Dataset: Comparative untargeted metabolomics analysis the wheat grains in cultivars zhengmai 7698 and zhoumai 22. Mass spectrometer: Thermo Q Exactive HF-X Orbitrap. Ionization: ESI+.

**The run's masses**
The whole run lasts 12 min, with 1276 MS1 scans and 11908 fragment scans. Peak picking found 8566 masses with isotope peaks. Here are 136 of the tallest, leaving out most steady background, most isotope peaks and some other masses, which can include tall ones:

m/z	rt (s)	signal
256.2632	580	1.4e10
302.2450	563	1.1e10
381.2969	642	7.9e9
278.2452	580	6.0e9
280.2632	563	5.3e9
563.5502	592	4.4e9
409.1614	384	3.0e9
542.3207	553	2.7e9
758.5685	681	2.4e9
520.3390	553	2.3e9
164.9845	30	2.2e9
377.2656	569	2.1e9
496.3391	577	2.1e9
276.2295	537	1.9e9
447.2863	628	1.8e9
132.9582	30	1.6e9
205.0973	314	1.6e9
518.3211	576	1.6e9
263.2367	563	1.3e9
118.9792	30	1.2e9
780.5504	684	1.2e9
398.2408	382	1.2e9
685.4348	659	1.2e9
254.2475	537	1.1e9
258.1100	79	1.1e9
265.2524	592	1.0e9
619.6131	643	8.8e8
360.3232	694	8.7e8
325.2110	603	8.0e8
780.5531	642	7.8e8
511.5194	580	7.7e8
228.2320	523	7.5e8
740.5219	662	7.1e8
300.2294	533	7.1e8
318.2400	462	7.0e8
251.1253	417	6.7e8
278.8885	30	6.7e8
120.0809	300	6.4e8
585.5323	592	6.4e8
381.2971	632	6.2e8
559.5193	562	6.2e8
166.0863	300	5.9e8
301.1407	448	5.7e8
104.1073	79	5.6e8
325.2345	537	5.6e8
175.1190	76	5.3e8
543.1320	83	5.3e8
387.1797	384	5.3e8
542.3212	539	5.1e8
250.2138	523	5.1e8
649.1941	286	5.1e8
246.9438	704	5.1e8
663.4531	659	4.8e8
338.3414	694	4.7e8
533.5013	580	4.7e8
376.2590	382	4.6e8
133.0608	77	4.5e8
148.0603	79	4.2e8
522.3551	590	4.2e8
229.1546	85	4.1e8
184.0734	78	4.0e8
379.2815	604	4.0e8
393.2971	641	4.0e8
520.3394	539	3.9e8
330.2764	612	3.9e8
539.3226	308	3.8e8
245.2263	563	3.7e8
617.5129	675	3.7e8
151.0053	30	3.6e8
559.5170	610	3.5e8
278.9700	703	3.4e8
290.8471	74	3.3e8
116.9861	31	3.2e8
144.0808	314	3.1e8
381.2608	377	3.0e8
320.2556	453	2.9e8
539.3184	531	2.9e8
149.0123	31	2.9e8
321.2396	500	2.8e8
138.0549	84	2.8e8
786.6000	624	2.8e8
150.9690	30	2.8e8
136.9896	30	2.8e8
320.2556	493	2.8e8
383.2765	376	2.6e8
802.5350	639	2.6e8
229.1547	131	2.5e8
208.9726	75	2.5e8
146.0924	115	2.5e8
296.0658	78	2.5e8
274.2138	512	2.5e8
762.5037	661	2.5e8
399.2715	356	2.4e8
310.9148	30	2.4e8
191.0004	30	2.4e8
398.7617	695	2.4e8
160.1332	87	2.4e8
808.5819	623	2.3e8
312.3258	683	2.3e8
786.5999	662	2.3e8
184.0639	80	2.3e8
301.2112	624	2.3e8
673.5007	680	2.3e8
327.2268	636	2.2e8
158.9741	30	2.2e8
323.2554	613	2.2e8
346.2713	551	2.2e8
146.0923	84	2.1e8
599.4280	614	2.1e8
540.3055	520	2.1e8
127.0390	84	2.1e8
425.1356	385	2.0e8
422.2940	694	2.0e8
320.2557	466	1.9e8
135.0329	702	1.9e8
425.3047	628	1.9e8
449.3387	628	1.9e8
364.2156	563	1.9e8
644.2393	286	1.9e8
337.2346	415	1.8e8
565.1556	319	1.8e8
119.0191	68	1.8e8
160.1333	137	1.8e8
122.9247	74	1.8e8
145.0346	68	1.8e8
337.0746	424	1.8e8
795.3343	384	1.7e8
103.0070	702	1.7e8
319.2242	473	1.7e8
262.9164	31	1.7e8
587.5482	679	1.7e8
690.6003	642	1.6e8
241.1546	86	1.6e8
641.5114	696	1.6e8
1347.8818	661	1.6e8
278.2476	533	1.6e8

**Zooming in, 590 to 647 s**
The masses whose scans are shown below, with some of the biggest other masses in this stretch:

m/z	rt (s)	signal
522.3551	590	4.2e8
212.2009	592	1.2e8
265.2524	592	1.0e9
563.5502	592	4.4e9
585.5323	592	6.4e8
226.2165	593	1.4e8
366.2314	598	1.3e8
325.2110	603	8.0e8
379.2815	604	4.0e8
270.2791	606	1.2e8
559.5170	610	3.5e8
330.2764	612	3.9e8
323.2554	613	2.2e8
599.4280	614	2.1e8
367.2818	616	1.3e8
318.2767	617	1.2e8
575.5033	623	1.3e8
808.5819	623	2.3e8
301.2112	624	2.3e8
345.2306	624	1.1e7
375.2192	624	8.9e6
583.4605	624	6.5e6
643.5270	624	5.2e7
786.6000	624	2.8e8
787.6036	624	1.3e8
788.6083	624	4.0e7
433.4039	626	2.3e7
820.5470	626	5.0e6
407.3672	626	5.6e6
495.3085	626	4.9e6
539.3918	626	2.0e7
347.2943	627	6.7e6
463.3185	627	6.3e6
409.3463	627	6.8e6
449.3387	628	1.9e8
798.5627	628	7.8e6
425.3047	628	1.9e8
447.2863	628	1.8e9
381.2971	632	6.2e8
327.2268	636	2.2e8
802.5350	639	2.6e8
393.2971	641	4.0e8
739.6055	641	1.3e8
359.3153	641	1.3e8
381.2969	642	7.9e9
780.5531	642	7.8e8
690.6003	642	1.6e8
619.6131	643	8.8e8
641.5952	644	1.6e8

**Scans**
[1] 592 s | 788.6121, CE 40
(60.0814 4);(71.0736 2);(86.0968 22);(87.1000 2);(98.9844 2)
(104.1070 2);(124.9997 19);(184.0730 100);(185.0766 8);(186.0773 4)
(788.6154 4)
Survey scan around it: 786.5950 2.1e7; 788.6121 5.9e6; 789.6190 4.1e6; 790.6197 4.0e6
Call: phosphatidylcholine; PC 36:1; C44H86NO8P; [M+H]+. Sum composition; the individual chains are not resolved.
Peaks: 788.6154 precursor | 184.0730 C5H15NO4P+ | 124.9997 C2H6O4P+ | 86.0968 C5H12N+

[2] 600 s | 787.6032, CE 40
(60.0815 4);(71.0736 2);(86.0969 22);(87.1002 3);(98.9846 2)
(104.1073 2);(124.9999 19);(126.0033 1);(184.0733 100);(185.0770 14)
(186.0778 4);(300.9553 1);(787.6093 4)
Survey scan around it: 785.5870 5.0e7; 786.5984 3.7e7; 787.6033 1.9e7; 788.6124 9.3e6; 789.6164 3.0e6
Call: Composition C44H85NO8P+; not identified further. Class: Glycerophospholipids. What was isolated is the M+1 isotope of that ion.

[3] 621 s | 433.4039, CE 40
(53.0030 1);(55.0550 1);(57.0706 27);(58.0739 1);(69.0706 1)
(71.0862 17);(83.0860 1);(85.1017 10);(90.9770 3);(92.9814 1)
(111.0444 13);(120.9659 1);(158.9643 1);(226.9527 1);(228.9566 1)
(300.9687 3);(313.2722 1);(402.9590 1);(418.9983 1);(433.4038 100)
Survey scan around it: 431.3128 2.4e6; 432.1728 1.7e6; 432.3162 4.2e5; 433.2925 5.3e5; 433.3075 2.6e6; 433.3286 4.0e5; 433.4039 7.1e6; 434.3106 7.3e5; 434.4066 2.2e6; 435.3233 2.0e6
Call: Composition C29H53O2+; not identified further.
Peaks: 433.4038 precursor | 111.0444 C6H7O2+ | 85.1017 C6H13+ | 71.0862 C5H11+ | 69.0706 C5H9+ | 57.0706 C4H9+

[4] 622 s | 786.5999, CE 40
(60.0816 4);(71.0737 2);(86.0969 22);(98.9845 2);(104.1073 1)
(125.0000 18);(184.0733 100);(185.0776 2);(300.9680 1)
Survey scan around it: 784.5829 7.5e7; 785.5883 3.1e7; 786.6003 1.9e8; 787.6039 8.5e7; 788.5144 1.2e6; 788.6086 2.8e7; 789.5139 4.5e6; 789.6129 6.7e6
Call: Fragments are those of a phosphatidylcholine. Mass fits PC 36:2, C44H84NO8P, as [M+H]+. Only the total of carbons and double bonds is known.
Peaks: 184.0733 C5H15NO4P+ | 125.0000 C2H6O4P+ | 86.0969 C5H12N+ | 60.0816 C3H10N+

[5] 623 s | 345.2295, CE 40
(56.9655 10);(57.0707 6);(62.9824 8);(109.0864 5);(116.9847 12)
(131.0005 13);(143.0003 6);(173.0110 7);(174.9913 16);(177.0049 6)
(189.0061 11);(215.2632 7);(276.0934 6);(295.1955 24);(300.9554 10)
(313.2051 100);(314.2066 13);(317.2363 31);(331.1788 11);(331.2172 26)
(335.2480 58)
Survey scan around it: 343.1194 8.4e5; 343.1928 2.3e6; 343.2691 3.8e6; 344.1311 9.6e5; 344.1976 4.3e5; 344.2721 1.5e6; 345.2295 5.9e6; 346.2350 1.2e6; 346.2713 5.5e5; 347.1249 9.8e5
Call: Neutral losses: CO to 317.2363, CH4O to 313.2051. Low-mass fragments fit 57.0707 C4H9+. Formula: undetermined. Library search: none.

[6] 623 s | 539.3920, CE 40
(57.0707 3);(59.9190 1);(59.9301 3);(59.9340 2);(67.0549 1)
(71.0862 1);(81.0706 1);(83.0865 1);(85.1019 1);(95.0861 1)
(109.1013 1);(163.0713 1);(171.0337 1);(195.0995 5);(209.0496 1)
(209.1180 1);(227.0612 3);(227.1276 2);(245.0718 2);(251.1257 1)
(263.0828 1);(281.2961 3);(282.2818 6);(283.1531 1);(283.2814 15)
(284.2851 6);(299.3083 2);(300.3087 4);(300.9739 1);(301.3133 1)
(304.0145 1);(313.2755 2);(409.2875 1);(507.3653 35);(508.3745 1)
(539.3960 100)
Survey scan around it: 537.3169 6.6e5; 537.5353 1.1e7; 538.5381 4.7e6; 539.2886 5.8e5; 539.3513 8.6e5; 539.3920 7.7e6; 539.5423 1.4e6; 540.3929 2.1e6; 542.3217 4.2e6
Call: Ion C29H56NaO7+, likely [M+Na]+ of C29H56O7; structure open. Class: Glycerolipids.
Peaks: 539.3960 precursor | 507.3653 C28H52NaO6+ (loss of CH4O) | 313.2755 C19H37O3+ | 227.1276 C12H19O4+ | 195.0995 C9H16NaO3+ | 109.1013 C8H13+ | 71.0862 C5H11+ | 57.0707 C4H9+

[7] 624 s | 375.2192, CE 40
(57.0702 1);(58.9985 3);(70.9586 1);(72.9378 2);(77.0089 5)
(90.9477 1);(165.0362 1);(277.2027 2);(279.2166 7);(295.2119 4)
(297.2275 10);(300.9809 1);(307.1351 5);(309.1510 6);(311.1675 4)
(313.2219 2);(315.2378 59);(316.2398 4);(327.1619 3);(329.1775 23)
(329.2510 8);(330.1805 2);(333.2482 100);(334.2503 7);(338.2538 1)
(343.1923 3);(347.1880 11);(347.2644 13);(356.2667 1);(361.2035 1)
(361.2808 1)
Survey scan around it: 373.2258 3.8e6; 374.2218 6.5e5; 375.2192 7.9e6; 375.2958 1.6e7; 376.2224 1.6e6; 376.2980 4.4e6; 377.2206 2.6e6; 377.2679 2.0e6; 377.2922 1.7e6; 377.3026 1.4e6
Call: Formula: undetermined. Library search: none. The spectrum may be mixed.

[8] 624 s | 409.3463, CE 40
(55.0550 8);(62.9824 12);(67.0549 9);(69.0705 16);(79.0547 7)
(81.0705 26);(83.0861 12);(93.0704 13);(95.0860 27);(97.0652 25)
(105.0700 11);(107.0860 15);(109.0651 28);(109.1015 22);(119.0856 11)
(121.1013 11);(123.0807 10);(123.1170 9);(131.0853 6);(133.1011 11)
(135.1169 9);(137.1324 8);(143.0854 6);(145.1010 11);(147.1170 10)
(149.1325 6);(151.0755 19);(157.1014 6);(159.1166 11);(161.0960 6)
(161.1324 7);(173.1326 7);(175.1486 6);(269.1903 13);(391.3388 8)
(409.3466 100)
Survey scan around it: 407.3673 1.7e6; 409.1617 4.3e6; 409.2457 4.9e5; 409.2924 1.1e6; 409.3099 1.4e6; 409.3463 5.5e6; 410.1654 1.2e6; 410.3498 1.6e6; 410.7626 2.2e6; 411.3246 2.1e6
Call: Composition C29H45O+; not identified further. This ion alone may not settle the call.
Peaks: 409.3466 precursor | 391.3388 C29H43+ (loss of H2O) | 269.1903 C19H25O+ | 175.1486 C13H19+ | 173.1326 C13H17+ | 161.1324 C12H17+ | 161.0960 C11H13O+ | 159.1166 C12H15+ | 157.1014 C12H13+ | 149.1325 C11H17+ | 147.1170 C11H15+ | 145.1010 C11H13+ | 143.0854 C11H11+ | 137.1324 C10H17+ | 135.1169 C10H15+ | 133.1011 C10H13+ | 131.0853 C10H11+ | 123.1170 C9H15+ | 123.0807 C8H11O+ | 121.1013 C9H13+ | 119.0856 C9H11+ | 109.1015 C8H13+ | 109.0651 C7H9O+ | 107.0860 C8H11+ | 105.0700 C8H9+ | 97.0652 C6H9O+ | 95.0860 C7H11+ | 93.0704 C7H9+ | 83.0861 C6H11+ | 81.0705 C6H9+ | 79.0547 C6H7+ | 69.0705 C5H9+ | 67.0549 C5H7+ | 55.0550 C4H7+

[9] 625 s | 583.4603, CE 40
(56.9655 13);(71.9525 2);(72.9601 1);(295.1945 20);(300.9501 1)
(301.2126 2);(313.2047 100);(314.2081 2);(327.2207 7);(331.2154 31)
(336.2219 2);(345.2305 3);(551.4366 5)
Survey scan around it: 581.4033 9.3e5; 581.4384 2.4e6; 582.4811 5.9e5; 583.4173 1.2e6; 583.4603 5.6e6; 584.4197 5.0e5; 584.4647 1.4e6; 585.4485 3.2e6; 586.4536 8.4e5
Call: Tentative formulas, best first: C33H64N2O4P+, score 0.23. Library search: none.

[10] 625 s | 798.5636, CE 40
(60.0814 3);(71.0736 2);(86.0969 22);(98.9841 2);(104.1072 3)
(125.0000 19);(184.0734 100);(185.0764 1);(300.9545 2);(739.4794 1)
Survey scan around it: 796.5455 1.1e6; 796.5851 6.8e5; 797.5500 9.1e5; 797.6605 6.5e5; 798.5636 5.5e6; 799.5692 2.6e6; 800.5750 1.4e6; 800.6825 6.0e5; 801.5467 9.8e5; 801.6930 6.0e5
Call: Lipid PC 36:4;O (C44H80NO9P, [M+H]+); chains and positions are not fixed.
Peaks: 184.0734 C5H15NO4P+ | 125.0000 C2H6O4P+ | 86.0969 C5H12N+

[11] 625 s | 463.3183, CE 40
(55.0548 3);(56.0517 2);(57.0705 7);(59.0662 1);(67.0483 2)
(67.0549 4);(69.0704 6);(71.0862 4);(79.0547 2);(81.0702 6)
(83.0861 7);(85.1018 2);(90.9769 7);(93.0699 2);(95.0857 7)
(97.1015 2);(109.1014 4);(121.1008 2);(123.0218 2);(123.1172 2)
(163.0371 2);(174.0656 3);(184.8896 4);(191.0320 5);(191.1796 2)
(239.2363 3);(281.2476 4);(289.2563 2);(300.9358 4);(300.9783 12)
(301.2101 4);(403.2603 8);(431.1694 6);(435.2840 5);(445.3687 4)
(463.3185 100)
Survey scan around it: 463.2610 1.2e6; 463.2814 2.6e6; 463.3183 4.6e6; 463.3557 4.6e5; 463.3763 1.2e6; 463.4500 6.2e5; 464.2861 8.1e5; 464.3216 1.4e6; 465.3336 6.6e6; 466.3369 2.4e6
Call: Ion C29H44NaO3+, likely [M+Na]+ of C29H44O3; structure open. Class: Prenol lipids. This ion alone may not settle the call. The spectrum may be mixed.
Peaks: 463.3185 precursor | 403.2603 C26H36NaO2+ (loss of C3H8O) | 281.2476 C18H33O2+ | 191.1796 C14H23+ | 174.0656 C9H11NaO2+• | 163.0371 C7H8NaO3+ | 123.1172 C9H15+ | 121.1008 C9H13+ | 109.1014 C8H13+ | 97.1015 C7H13+ | 95.0857 C7H11+ | 93.0699 C7H9+ | 85.1018 C6H13+ | 83.0861 C6H11+ | 81.0702 C6H9+ | 79.0547 C6H7+ | 71.0862 C5H11+ | 69.0704 C5H9+ | 67.0549 C5H7+ | 57.0705 C4H9+ | 55.0548 C4H7+

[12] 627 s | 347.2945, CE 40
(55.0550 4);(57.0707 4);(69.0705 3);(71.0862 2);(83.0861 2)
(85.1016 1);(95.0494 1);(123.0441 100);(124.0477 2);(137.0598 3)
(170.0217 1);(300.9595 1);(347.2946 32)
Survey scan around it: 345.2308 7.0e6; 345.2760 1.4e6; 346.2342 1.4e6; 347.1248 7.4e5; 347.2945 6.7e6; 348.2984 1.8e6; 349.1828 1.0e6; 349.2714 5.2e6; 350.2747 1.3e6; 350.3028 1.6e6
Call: Composition C23H39O2+; not identified further.
Possible structures for C23H38O2 [M+H]+ (probability): 2-heptadecylcyclohexa-2,5-diene-1,4-dione, CCCCCCCCCCCCCCCCCC1=CC(=O)C=CC1=O 0.28 | 4-[(Z)-heptadec-10-enyl]benzene-1,2-diol, CCCCCCC=CCCCCCCCCCc1ccc(O)c(O)c1 0.09 | heptadecenylresorcinol, CCCCCCCCCCCCCCCC=Cc1c(O)cccc1O 0.03 | other 0.60
Peaks: 347.2946 precursor | 123.0441 C7H7O2+

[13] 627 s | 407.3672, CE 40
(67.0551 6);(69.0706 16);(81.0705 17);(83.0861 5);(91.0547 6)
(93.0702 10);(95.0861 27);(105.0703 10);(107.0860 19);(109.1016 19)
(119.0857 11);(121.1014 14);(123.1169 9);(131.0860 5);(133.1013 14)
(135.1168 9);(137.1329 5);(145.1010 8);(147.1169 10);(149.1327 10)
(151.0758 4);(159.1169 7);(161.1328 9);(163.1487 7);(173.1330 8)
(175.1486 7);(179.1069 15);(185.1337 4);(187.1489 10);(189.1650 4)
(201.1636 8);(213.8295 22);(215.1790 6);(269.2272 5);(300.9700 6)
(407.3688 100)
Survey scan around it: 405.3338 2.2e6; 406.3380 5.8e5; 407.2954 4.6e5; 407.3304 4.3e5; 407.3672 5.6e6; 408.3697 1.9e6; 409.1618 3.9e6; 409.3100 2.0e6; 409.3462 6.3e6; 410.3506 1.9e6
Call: Composition C30H47+; not identified further.
Peaks: 407.3688 precursor | 269.2272 C20H29+ | 215.1790 C16H23+ | 201.1636 C15H21+ | 189.1650 C14H21+ | 187.1489 C14H19+ | 185.1337 C14H17+ | 175.1486 C13H19+ | 173.1330 C13H17+ | 163.1487 C12H19+ | 161.1328 C12H17+ | 159.1169 C12H15+ | 149.1327 C11H17+ | 147.1169 C11H15+ | 145.1010 C11H13+ | 137.1329 C10H17+ | 135.1168 C10H15+ | 133.1013 C10H13+ | 131.0860 C10H11+ | 123.1169 C9H15+ | 121.1014 C9H13+ | 119.0857 C9H11+ | 109.1016 C8H13+ | 107.0860 C8H11+ | 105.0703 C8H9+ | 95.0861 C7H11+ | 93.0702 C7H9+ | 91.0547 C7H7+ | 83.0861 C6H11+ | 81.0705 C6H9+ | 69.0706 C5H9+ | 67.0551 C5H7+

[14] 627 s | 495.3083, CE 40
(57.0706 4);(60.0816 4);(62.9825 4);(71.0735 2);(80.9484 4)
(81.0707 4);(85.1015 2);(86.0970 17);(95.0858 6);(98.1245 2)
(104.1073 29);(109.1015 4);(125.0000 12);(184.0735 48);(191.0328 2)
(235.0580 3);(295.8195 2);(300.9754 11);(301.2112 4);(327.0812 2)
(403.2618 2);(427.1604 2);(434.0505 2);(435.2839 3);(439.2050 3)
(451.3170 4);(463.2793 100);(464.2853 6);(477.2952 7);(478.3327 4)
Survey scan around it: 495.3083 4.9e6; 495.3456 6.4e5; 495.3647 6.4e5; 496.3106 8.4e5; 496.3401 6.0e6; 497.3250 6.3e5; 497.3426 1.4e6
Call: Low-mass fragments fit 104.1073 C5H14NO+, 95.0858 C7H11+, 86.0970 C5H12N+. Possible markers: 104.1073 (choline). Formula: undetermined. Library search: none.

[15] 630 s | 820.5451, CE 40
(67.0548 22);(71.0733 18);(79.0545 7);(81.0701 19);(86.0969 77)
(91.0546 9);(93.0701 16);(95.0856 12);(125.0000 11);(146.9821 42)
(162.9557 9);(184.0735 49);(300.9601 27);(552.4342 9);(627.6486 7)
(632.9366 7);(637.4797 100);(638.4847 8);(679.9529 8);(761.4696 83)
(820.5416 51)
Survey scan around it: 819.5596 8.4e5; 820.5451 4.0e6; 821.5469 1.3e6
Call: Comes out with scan 10, and the two masses fit one molecule, C44H80NO9P, as [M+H]+ there and [M+Na]+ here. Without that clue: Low-mass fragments fit 95.0856 C7H11+, 93.0701 C7H9+, 91.0546 C7H7+, 86.0969 C5H12N+, 81.0701 C6H9+, 79.0545 C6H7+, 67.0548 C5H7+. Formula: undetermined. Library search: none.

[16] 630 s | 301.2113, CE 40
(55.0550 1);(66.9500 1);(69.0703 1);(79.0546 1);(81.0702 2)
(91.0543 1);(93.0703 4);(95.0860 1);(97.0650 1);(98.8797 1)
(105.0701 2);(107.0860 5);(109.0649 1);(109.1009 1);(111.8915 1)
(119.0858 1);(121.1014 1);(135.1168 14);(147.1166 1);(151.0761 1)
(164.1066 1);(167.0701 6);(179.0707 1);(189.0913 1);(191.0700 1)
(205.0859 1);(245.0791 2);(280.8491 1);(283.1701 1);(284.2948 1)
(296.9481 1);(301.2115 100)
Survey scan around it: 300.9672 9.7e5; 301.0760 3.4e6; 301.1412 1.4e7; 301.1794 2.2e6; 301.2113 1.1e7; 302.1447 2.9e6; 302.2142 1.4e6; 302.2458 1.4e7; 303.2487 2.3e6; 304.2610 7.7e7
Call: Low-mass fragments fit 135.1168 C10H15+, 121.1014 C9H13+, 109.1009 C8H13+, 107.0860 C8H11+, 97.0650 C6H9O+, 95.0860 C7H11+, 93.0703 C7H9+, 81.0702 C6H9+, 79.0546 C6H7+, 69.0703 C5H9+, 55.0550 C4H7+. Tentative formulas, best first: C15H29N2O4+, score 0.20. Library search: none. The spectrum may be mixed.

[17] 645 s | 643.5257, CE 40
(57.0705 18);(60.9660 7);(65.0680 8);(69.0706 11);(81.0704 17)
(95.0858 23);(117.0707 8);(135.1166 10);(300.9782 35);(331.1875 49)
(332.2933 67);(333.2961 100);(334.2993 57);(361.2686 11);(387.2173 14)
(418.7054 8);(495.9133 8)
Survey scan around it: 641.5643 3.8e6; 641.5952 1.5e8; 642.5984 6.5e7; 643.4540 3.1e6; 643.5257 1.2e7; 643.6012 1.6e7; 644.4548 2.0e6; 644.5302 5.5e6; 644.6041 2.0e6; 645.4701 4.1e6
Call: Composition C39H72NaO5+; not identified further. This scan alone may not settle the call. The spectrum may be mixed.

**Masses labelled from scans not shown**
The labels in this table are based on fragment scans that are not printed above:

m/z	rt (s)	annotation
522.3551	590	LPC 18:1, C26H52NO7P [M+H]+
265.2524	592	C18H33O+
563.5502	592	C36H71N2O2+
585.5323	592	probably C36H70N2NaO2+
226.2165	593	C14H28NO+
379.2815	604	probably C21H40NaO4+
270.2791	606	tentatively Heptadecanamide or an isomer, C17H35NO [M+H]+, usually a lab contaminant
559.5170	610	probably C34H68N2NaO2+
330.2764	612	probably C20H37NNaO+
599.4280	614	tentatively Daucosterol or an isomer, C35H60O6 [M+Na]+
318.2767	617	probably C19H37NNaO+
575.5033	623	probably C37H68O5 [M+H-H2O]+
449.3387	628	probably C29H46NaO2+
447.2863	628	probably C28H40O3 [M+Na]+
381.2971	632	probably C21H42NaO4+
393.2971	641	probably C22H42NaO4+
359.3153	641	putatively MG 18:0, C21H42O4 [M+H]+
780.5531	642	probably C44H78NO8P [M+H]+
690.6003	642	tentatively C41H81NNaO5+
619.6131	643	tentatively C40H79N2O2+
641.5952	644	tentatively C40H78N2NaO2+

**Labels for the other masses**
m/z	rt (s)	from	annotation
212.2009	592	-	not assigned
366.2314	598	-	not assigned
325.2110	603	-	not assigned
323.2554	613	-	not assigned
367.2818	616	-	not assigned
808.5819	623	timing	probably [M+Na]+ of the molecule that gives 786.6000 (PC 36:2)
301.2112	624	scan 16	not assigned
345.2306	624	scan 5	not assigned
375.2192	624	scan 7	not assigned
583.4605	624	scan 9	not assigned
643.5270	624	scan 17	probably C39H72NaO5+ (the spectrum may be mixed)
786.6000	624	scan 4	PC 36:2, C44H84NO8P [M+H]+
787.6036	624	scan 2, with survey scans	probably an isotope peak of 786.6000
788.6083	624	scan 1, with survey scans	probably an isotope peak of 786.6000, and not the ion that its scan alone suggests
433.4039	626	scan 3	C29H53O2+
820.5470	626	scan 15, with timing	probably [M+Na]+ of the molecule that gives 798.5627 (PC 36:4;O)
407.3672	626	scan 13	C30H47+
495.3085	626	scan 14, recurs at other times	not assigned (perhaps background, or a peak's tail)
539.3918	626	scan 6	probably C29H56O7 [M+Na]+
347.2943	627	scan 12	C23H39O2+
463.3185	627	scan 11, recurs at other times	probably C29H44O3 [M+Na]+ (the spectrum may be mixed) (perhaps background, or a peak's tail)
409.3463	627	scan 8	probably C29H45O+
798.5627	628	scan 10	PC 36:4;O, C44H80NO9P [M+H]+
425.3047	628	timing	probably [M+H]+ of the molecule that gives 447.2863 (C28H40O3)
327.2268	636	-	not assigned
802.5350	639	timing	probably [M+Na]+ of the molecule that gives 780.5531 (C44H78NO8P)
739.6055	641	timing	probably [2M+Na]+ of the molecule that gives 359.3153 (putatively MG 18:0)
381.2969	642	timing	probably [M+Na]+ of the molecule that gives 359.3153 (putatively MG 18:0)

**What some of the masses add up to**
- At 624 s, 2 masses probably come from one molecule, PC 36:2 (C44H84NO8P): 786.6000 [M+H]+ and 808.5819 [M+Na]+.
- At 628 s, 2 masses probably come from one molecule, PC 36:4;O (C44H80NO9P): 798.5627 [M+H]+ and 820.5470 [M+Na]+.
- At 628 s, 2 masses probably come from one molecule, C28H40O3: 447.2863 [M+Na]+ and 425.3047 [M+H]+.
- At 641 s, 3 masses probably come from one molecule, putatively MG 18:0 (C21H42O4): 359.3153 [M+H]+, 381.2969 [M+Na]+ and 739.6055 [2M+Na]+.
- At 642 s, 2 masses probably come from one molecule, C44H78NO8P: 780.5531 [M+H]+ and 802.5350 [M+Na]+.